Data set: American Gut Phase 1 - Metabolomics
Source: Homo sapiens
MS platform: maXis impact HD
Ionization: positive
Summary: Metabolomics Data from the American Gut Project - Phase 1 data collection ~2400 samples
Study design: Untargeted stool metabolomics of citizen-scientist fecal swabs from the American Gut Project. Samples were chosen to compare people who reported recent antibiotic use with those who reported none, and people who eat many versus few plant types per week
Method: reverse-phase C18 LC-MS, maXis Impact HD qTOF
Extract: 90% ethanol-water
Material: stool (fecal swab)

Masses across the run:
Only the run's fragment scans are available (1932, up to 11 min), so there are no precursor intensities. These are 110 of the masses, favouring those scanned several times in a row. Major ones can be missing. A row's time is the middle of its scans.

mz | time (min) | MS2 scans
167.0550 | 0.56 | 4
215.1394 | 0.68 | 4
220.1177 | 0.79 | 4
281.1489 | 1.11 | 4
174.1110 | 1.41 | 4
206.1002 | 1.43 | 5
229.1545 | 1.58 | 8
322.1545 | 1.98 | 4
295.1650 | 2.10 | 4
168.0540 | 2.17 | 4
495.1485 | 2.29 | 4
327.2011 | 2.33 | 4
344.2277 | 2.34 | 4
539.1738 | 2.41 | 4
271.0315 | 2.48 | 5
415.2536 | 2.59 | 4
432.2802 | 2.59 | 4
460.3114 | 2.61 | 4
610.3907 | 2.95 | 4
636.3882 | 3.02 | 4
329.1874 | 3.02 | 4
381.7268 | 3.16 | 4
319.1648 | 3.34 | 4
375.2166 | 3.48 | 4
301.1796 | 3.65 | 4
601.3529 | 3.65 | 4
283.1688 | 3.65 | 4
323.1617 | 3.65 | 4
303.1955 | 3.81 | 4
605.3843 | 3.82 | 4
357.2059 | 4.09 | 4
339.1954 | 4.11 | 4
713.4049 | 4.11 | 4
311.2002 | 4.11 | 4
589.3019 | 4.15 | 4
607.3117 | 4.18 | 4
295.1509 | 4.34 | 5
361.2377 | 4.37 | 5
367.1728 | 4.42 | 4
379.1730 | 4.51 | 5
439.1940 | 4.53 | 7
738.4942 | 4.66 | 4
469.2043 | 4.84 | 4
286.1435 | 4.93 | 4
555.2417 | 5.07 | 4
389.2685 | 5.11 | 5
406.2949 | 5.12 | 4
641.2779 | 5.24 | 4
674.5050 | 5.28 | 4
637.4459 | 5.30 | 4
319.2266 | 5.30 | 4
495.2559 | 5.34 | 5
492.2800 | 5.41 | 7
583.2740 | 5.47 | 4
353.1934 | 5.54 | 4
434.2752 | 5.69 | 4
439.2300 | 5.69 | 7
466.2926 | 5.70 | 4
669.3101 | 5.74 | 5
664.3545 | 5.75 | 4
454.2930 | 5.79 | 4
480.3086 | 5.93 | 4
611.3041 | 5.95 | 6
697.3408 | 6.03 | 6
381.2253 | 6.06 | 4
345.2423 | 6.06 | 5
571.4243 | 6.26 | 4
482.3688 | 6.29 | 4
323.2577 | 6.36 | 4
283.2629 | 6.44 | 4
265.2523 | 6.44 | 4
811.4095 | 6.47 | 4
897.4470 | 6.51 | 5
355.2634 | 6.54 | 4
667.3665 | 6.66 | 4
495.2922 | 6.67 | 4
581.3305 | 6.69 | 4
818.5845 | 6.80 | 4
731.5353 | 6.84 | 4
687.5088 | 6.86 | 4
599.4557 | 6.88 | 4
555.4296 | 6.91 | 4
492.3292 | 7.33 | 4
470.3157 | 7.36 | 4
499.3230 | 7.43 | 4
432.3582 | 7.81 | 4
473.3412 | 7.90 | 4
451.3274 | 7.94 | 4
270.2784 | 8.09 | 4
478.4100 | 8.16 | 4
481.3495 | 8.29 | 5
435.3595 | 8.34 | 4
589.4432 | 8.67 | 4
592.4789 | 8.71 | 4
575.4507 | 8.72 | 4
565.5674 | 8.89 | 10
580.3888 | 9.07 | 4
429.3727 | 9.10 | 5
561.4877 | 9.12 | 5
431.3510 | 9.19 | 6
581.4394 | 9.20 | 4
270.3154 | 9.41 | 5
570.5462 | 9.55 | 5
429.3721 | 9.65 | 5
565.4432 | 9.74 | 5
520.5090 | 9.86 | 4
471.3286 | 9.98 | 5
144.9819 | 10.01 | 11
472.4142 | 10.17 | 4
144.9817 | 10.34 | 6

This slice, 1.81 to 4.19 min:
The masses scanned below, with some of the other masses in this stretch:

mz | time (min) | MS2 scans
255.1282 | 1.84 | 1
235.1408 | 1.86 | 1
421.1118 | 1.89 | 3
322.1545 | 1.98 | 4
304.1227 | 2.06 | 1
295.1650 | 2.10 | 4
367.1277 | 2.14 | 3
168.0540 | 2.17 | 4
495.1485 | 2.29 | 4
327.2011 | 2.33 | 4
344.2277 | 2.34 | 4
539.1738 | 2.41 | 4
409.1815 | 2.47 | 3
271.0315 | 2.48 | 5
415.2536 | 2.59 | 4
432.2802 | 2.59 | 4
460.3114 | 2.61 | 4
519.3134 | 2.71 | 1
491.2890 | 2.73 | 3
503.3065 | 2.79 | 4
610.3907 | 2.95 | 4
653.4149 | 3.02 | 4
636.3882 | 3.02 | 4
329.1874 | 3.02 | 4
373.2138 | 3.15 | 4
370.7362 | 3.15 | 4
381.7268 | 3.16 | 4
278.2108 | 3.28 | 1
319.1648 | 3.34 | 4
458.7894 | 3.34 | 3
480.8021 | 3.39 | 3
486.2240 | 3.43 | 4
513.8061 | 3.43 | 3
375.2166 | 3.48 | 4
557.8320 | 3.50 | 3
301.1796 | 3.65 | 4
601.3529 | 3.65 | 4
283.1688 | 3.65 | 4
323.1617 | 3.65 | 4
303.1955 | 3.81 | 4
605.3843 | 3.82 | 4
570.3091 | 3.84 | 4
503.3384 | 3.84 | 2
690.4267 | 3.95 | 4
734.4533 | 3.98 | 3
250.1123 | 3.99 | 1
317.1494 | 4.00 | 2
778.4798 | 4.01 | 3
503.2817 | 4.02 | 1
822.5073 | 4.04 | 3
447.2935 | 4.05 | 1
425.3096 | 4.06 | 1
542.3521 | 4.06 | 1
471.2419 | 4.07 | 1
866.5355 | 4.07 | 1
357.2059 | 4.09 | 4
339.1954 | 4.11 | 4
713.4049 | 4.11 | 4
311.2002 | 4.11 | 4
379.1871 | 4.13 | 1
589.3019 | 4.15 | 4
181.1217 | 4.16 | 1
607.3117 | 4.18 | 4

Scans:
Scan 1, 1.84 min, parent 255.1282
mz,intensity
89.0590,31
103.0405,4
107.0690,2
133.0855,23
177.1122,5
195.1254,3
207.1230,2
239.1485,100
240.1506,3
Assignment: No confident formula. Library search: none.

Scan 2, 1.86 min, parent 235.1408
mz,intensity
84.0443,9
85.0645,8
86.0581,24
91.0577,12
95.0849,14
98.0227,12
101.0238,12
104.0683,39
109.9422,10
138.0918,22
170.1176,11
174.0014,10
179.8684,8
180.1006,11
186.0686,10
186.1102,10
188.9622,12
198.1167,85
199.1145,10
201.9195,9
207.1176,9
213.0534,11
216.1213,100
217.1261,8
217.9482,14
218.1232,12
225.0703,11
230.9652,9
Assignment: Fragments with one fitting formula: 170.1176 C9H16NO2+, 95.0849 C7H11+, 85.0645 C5H9O+, 84.0443 C4H6NO+. No confident formula. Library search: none.

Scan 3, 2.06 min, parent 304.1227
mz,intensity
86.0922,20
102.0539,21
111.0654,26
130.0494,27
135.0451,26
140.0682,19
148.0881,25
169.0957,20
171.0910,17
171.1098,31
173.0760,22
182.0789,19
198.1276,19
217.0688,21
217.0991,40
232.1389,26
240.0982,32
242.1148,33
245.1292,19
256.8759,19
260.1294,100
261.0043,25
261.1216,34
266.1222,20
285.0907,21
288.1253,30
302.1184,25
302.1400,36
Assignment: Fragments with one fitting formula: 171.0910 C11H11N2+, 130.0494 C5H8NO3+. No confident formula. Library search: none.

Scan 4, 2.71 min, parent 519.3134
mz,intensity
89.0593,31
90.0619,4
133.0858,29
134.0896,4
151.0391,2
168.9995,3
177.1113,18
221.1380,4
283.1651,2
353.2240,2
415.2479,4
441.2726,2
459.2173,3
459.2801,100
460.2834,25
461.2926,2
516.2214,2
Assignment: Fragments with one fitting formula: 133.0858 C6H13O3+, 89.0593 C4H9O2+. Often a marker: 133.0858 (polyethylene glycol unit), 89.0593 (polyethylene glycol unit); isomers are possible. No confident formula. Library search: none.

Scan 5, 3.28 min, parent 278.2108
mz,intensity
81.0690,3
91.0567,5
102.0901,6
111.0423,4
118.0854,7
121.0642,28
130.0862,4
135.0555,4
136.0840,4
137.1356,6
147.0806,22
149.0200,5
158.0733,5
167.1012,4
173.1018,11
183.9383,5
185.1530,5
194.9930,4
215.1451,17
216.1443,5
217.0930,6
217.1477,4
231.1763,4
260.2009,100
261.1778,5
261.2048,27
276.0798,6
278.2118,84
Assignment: Precursor loses H2O to 260.2009. Likely formula C17H27NO2 ([M+H]+, ion C17H28NO2+).
Chance of each structure for C17H27NO2 [M+H]+: Venlafaxine, COc1ccc(C(CN(C)C)C2(O)CCCCC2)cc1: 26%; COc1cccc(C2(O)CCCCC2CCN(C)C)c1: 11%; other: 63%

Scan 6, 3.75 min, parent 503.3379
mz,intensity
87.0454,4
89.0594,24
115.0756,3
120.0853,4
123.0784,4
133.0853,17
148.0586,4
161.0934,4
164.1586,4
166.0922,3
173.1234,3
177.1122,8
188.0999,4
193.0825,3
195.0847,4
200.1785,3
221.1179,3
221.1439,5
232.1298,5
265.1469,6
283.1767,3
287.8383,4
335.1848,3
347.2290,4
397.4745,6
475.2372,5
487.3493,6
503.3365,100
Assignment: Fragments with one fitting formula: 115.0756 C6H11O2+, 89.0594 C4H9O2+. Often a marker: 89.0594 (polyethylene glycol unit); isomers are possible. No confident formula. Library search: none.

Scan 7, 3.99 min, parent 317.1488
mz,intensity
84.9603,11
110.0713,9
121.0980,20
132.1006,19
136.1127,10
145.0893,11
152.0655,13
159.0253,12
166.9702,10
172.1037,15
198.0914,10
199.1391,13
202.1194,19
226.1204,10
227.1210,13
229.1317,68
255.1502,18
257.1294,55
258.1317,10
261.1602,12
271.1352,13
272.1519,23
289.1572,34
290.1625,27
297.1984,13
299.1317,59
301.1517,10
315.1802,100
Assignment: Assigned ions: 261.1602 C15H21N2O2+, 198.0914 C13H12NO+, 136.1127 C9H14N+. Tentative composition C17H21N2O4+.

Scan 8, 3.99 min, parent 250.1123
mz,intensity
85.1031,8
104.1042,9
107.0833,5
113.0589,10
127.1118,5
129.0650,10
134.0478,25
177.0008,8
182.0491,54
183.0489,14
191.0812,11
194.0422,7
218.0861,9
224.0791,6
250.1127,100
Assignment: Precursor loses C5H8 to 182.0491. Tentative composition C11H16N5S+. May be an in-source fragment.

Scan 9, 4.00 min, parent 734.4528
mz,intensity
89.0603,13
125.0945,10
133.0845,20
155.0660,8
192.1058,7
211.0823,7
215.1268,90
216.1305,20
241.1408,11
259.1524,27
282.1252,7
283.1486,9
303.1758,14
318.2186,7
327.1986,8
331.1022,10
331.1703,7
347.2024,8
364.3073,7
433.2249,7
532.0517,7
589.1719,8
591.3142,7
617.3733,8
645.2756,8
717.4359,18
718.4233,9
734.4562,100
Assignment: Likely formula C33H64O16 ([M+NH4]+, ion C33H68NO16+). This scan alone may not settle the call.
Chance of each structure for C33H64O16 [M+NH4]+: O=C(O)CCCCCCCC(=O)OCCOCCOCCOCCOCCOCCOCCOCCOCCOCCOCCOCCO (in silico): 16%; other: 84%

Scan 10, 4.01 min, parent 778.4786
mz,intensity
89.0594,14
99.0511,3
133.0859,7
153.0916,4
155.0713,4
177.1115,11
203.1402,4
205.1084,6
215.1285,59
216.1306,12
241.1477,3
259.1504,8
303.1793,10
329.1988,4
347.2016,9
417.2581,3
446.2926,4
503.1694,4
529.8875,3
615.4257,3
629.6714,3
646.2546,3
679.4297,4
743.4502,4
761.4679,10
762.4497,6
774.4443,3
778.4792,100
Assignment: The ion is C35H72NO17+. This scan alone may not settle the call.

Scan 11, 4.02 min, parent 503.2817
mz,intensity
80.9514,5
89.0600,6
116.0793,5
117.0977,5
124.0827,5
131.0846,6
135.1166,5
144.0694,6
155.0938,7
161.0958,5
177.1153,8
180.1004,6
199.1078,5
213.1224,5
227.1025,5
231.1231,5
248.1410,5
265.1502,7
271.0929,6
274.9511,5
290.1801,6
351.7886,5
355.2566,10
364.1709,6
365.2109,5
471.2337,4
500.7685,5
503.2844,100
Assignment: Tentative composition C23H44NaO10+. This ion alone may not settle the call.

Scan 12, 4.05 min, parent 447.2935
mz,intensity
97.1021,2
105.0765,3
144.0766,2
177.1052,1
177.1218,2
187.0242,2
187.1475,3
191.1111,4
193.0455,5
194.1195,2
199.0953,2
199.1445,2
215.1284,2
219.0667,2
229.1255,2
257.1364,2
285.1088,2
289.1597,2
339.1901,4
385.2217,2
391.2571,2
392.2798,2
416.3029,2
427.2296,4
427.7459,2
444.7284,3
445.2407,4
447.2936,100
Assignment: Tentative composition C21H44NaO8+. This ion alone may not settle the call.

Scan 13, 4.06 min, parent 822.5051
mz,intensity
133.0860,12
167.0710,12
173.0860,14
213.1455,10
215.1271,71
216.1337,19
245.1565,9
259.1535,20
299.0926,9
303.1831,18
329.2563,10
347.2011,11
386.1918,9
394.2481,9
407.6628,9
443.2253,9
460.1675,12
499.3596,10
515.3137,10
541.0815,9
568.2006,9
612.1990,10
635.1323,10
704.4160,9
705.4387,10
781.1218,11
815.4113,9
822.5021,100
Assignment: The ion is C37H76NO18+. This scan alone may not settle the call.

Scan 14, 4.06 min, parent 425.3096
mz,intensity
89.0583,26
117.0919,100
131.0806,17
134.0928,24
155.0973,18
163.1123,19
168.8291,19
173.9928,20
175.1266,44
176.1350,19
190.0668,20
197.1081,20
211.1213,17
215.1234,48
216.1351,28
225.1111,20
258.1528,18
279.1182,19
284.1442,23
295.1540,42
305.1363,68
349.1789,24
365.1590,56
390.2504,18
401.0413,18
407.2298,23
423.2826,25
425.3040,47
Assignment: Tentative composition C21H45O8+. This scan alone may not settle the call.

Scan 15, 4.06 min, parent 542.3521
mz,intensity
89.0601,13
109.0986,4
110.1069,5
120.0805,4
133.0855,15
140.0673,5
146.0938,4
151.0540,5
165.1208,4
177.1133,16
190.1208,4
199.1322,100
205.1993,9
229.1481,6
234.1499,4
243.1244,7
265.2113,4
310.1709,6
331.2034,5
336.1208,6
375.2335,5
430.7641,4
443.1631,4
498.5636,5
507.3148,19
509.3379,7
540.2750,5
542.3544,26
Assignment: Precursor loses H2O + NH3 to 507.3148. Tentative composition C25H52NO11+. This scan alone may not settle the call.

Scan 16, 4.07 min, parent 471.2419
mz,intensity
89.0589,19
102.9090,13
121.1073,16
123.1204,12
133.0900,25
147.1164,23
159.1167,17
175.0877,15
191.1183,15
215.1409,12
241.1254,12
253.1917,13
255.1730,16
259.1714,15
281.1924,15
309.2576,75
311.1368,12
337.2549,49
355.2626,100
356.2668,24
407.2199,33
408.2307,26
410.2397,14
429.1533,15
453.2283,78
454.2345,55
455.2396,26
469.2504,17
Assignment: Assigned ions: 453.2283 C24H37O6S+, 309.2576 C23H33+. Tentative composition C24H39O7S+.

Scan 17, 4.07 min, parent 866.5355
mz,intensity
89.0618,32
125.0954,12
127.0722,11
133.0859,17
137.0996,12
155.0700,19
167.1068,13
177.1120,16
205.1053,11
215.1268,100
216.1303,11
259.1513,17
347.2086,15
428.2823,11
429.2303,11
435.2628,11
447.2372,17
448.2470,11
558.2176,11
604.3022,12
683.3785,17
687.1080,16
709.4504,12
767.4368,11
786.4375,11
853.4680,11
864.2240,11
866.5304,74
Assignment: Fragments with one fitting formula: 167.1068 C10H15O2+, 155.0700 C8H11O3+, 133.0859 C6H13O3+. Often a marker: 133.0859 (polyethylene glycol unit); isomers are possible. No confident formula. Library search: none.

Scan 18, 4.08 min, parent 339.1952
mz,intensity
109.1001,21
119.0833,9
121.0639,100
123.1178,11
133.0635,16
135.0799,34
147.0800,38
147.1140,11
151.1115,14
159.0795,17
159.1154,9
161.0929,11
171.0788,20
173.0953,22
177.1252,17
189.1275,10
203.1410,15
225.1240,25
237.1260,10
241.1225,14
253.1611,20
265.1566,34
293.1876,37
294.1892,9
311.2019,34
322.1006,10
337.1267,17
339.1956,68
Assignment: The ion is C22H27O3+. This scan alone may not settle the call.

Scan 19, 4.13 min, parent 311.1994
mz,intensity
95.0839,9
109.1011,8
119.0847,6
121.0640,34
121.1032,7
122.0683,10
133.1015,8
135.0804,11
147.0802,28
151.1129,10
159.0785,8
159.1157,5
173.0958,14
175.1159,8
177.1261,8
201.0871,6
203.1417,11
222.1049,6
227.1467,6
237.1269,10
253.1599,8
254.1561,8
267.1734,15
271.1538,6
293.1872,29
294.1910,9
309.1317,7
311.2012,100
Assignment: Fragment formulas: 267.1734 C19H23O+, 203.1417 C14H19O+, 173.0958 C12H13O+, 147.0802 C10H11O+, 135.0804 C9H11O+, 121.0640 C8H9O+. Tentative composition C21H27O2+. May be an in-source fragment.

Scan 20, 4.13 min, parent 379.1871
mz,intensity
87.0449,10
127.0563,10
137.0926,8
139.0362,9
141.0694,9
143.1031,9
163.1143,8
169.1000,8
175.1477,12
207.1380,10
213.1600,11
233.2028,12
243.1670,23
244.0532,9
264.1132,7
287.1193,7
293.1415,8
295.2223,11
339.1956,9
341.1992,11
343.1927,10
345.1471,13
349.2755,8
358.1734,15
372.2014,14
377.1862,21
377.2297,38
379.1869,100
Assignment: The ion is C22H28NaO4+. This ion alone may not settle the call.

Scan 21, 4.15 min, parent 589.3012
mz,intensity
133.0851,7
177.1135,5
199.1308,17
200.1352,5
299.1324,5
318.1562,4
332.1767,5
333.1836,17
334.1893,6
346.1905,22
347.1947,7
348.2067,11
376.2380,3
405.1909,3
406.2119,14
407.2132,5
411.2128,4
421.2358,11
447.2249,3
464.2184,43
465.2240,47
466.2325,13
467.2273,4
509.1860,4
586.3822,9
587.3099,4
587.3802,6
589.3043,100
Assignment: Fragment formulas: 406.2119 C24H28N3O3+, 346.1905 C22H24N3O+, 333.1836 C23H25O2+. Tentative composition C33H41N4O6+.
Chance of each structure for C33H40N4O6 [M+H]+: C=CC1=C(C)C(CC2=NC(=Cc3[nH]c(CC4NC(=O)C(C)=C4CC)c(C)c3CCC(=O)O)C(CCC(=O)O)=C2C)NC1=O: 31%; COc1ccc(NC(=O)N(C)CC2Oc3ccc(NC(=O)Cc4ccccc4)cc3CC(=O)N(C(C)CO)CC2C)cc1: 3%; other: 66%

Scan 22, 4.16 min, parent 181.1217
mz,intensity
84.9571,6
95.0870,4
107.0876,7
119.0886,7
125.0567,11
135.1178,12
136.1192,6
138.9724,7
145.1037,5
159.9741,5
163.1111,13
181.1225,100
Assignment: Precursor loses H2O to 163.1111. Tentatively Dihydroactinidiolide, CC1(C)CCCC2(C)OC(=O)C=C12 (C11H16O2, [M+H]+).

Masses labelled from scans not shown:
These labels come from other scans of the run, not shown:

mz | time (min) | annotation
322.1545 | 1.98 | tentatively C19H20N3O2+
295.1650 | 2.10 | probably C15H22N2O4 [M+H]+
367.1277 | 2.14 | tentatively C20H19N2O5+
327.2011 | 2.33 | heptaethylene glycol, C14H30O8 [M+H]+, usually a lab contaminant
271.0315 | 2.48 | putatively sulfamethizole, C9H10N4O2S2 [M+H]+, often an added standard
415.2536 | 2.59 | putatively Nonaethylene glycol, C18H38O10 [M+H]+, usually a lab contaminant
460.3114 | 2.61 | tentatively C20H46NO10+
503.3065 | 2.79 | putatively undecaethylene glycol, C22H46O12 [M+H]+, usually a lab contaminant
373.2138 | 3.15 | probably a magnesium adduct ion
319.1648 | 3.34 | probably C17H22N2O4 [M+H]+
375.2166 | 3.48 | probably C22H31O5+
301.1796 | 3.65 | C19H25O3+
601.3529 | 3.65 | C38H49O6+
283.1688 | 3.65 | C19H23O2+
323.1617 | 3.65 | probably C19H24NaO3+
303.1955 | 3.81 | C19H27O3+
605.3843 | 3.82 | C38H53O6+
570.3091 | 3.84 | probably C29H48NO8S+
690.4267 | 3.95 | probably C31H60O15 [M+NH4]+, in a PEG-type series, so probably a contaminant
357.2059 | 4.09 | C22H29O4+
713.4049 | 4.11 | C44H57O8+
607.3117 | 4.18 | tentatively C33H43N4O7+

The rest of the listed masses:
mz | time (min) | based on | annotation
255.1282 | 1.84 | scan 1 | unknown
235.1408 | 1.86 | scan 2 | unknown
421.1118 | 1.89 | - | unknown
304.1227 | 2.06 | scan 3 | unknown
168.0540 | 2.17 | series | probably an ethoxylated polymer, in a series with steps of C2H4O
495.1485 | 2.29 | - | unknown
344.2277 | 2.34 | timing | probably [M+NH4]+ of the molecule that gives 327.2011 (heptaethylene glycol), usually a lab contaminant
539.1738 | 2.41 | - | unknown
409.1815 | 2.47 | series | probably an ethoxylated polymer, in a series with steps of C2H4O
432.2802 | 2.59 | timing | probably [M+NH4]+ of the molecule that gives 415.2536 (putatively Nonaethylene glycol), usually a lab contaminant
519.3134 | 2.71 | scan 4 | unknown
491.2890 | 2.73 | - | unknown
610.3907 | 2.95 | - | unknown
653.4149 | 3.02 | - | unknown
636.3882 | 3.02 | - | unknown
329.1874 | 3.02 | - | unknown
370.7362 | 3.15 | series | probably an ethoxylated polymer, in a series with steps of C2H4O
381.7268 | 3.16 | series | probably an ethoxylated polymer, in a series with steps of C2H4O
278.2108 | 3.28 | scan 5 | probably C17H27NO2 [M+H]+
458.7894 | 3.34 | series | probably an ethoxylated polymer, in a series with steps of C2H4O
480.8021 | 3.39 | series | probably an ethoxylated polymer, in a series with steps of C2H4O
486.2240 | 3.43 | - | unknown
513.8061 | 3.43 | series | probably an ethoxylated polymer, in a series with steps of C2H4O
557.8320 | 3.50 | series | probably an ethoxylated polymer, in a series with steps of C2H4O
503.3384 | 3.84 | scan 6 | unknown
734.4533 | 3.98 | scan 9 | probably C33H64O16 [M+NH4]+, in a PEG-type series, so probably a contaminant
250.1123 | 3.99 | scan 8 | tentatively C11H16N5S+
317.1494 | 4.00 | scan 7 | tentatively C17H21N2O4+
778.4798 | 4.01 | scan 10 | probably C35H72NO17+, in a PEG-type series, so probably a contaminant
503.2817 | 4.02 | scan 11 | tentatively C23H44NaO10+
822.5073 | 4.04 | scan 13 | probably C37H76NO18+, in a PEG-type series, so probably a contaminant
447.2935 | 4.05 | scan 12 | tentatively C21H44NaO8+
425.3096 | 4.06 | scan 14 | tentatively C21H45O8+
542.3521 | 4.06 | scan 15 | tentatively C25H52NO11+
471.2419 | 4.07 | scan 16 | tentatively C24H39O7S+
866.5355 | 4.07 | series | probably an ethoxylated polymer, in a series with steps of C2H4O
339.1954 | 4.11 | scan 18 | probably C22H27O3+
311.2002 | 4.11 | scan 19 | tentatively C21H27O2+
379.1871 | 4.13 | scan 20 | probably C22H28NaO4+
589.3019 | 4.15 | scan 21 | tentatively C33H41N4O6+
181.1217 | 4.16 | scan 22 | tentatively Dihydroactinidiolide, C11H16O2 [M+H]+

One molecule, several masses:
- At 2.33 min, 2 masses probably come from one molecule, heptaethylene glycol (C14H30O8), usually a lab contaminant: 327.2011 [M+H]+ and 344.2277 [M+NH4]+.
- At 2.59 min, 2 masses probably come from one molecule, putatively Nonaethylene glycol (C18H38O10), usually a lab contaminant: 415.2536 [M+H]+ and 432.2802 [M+NH4]+.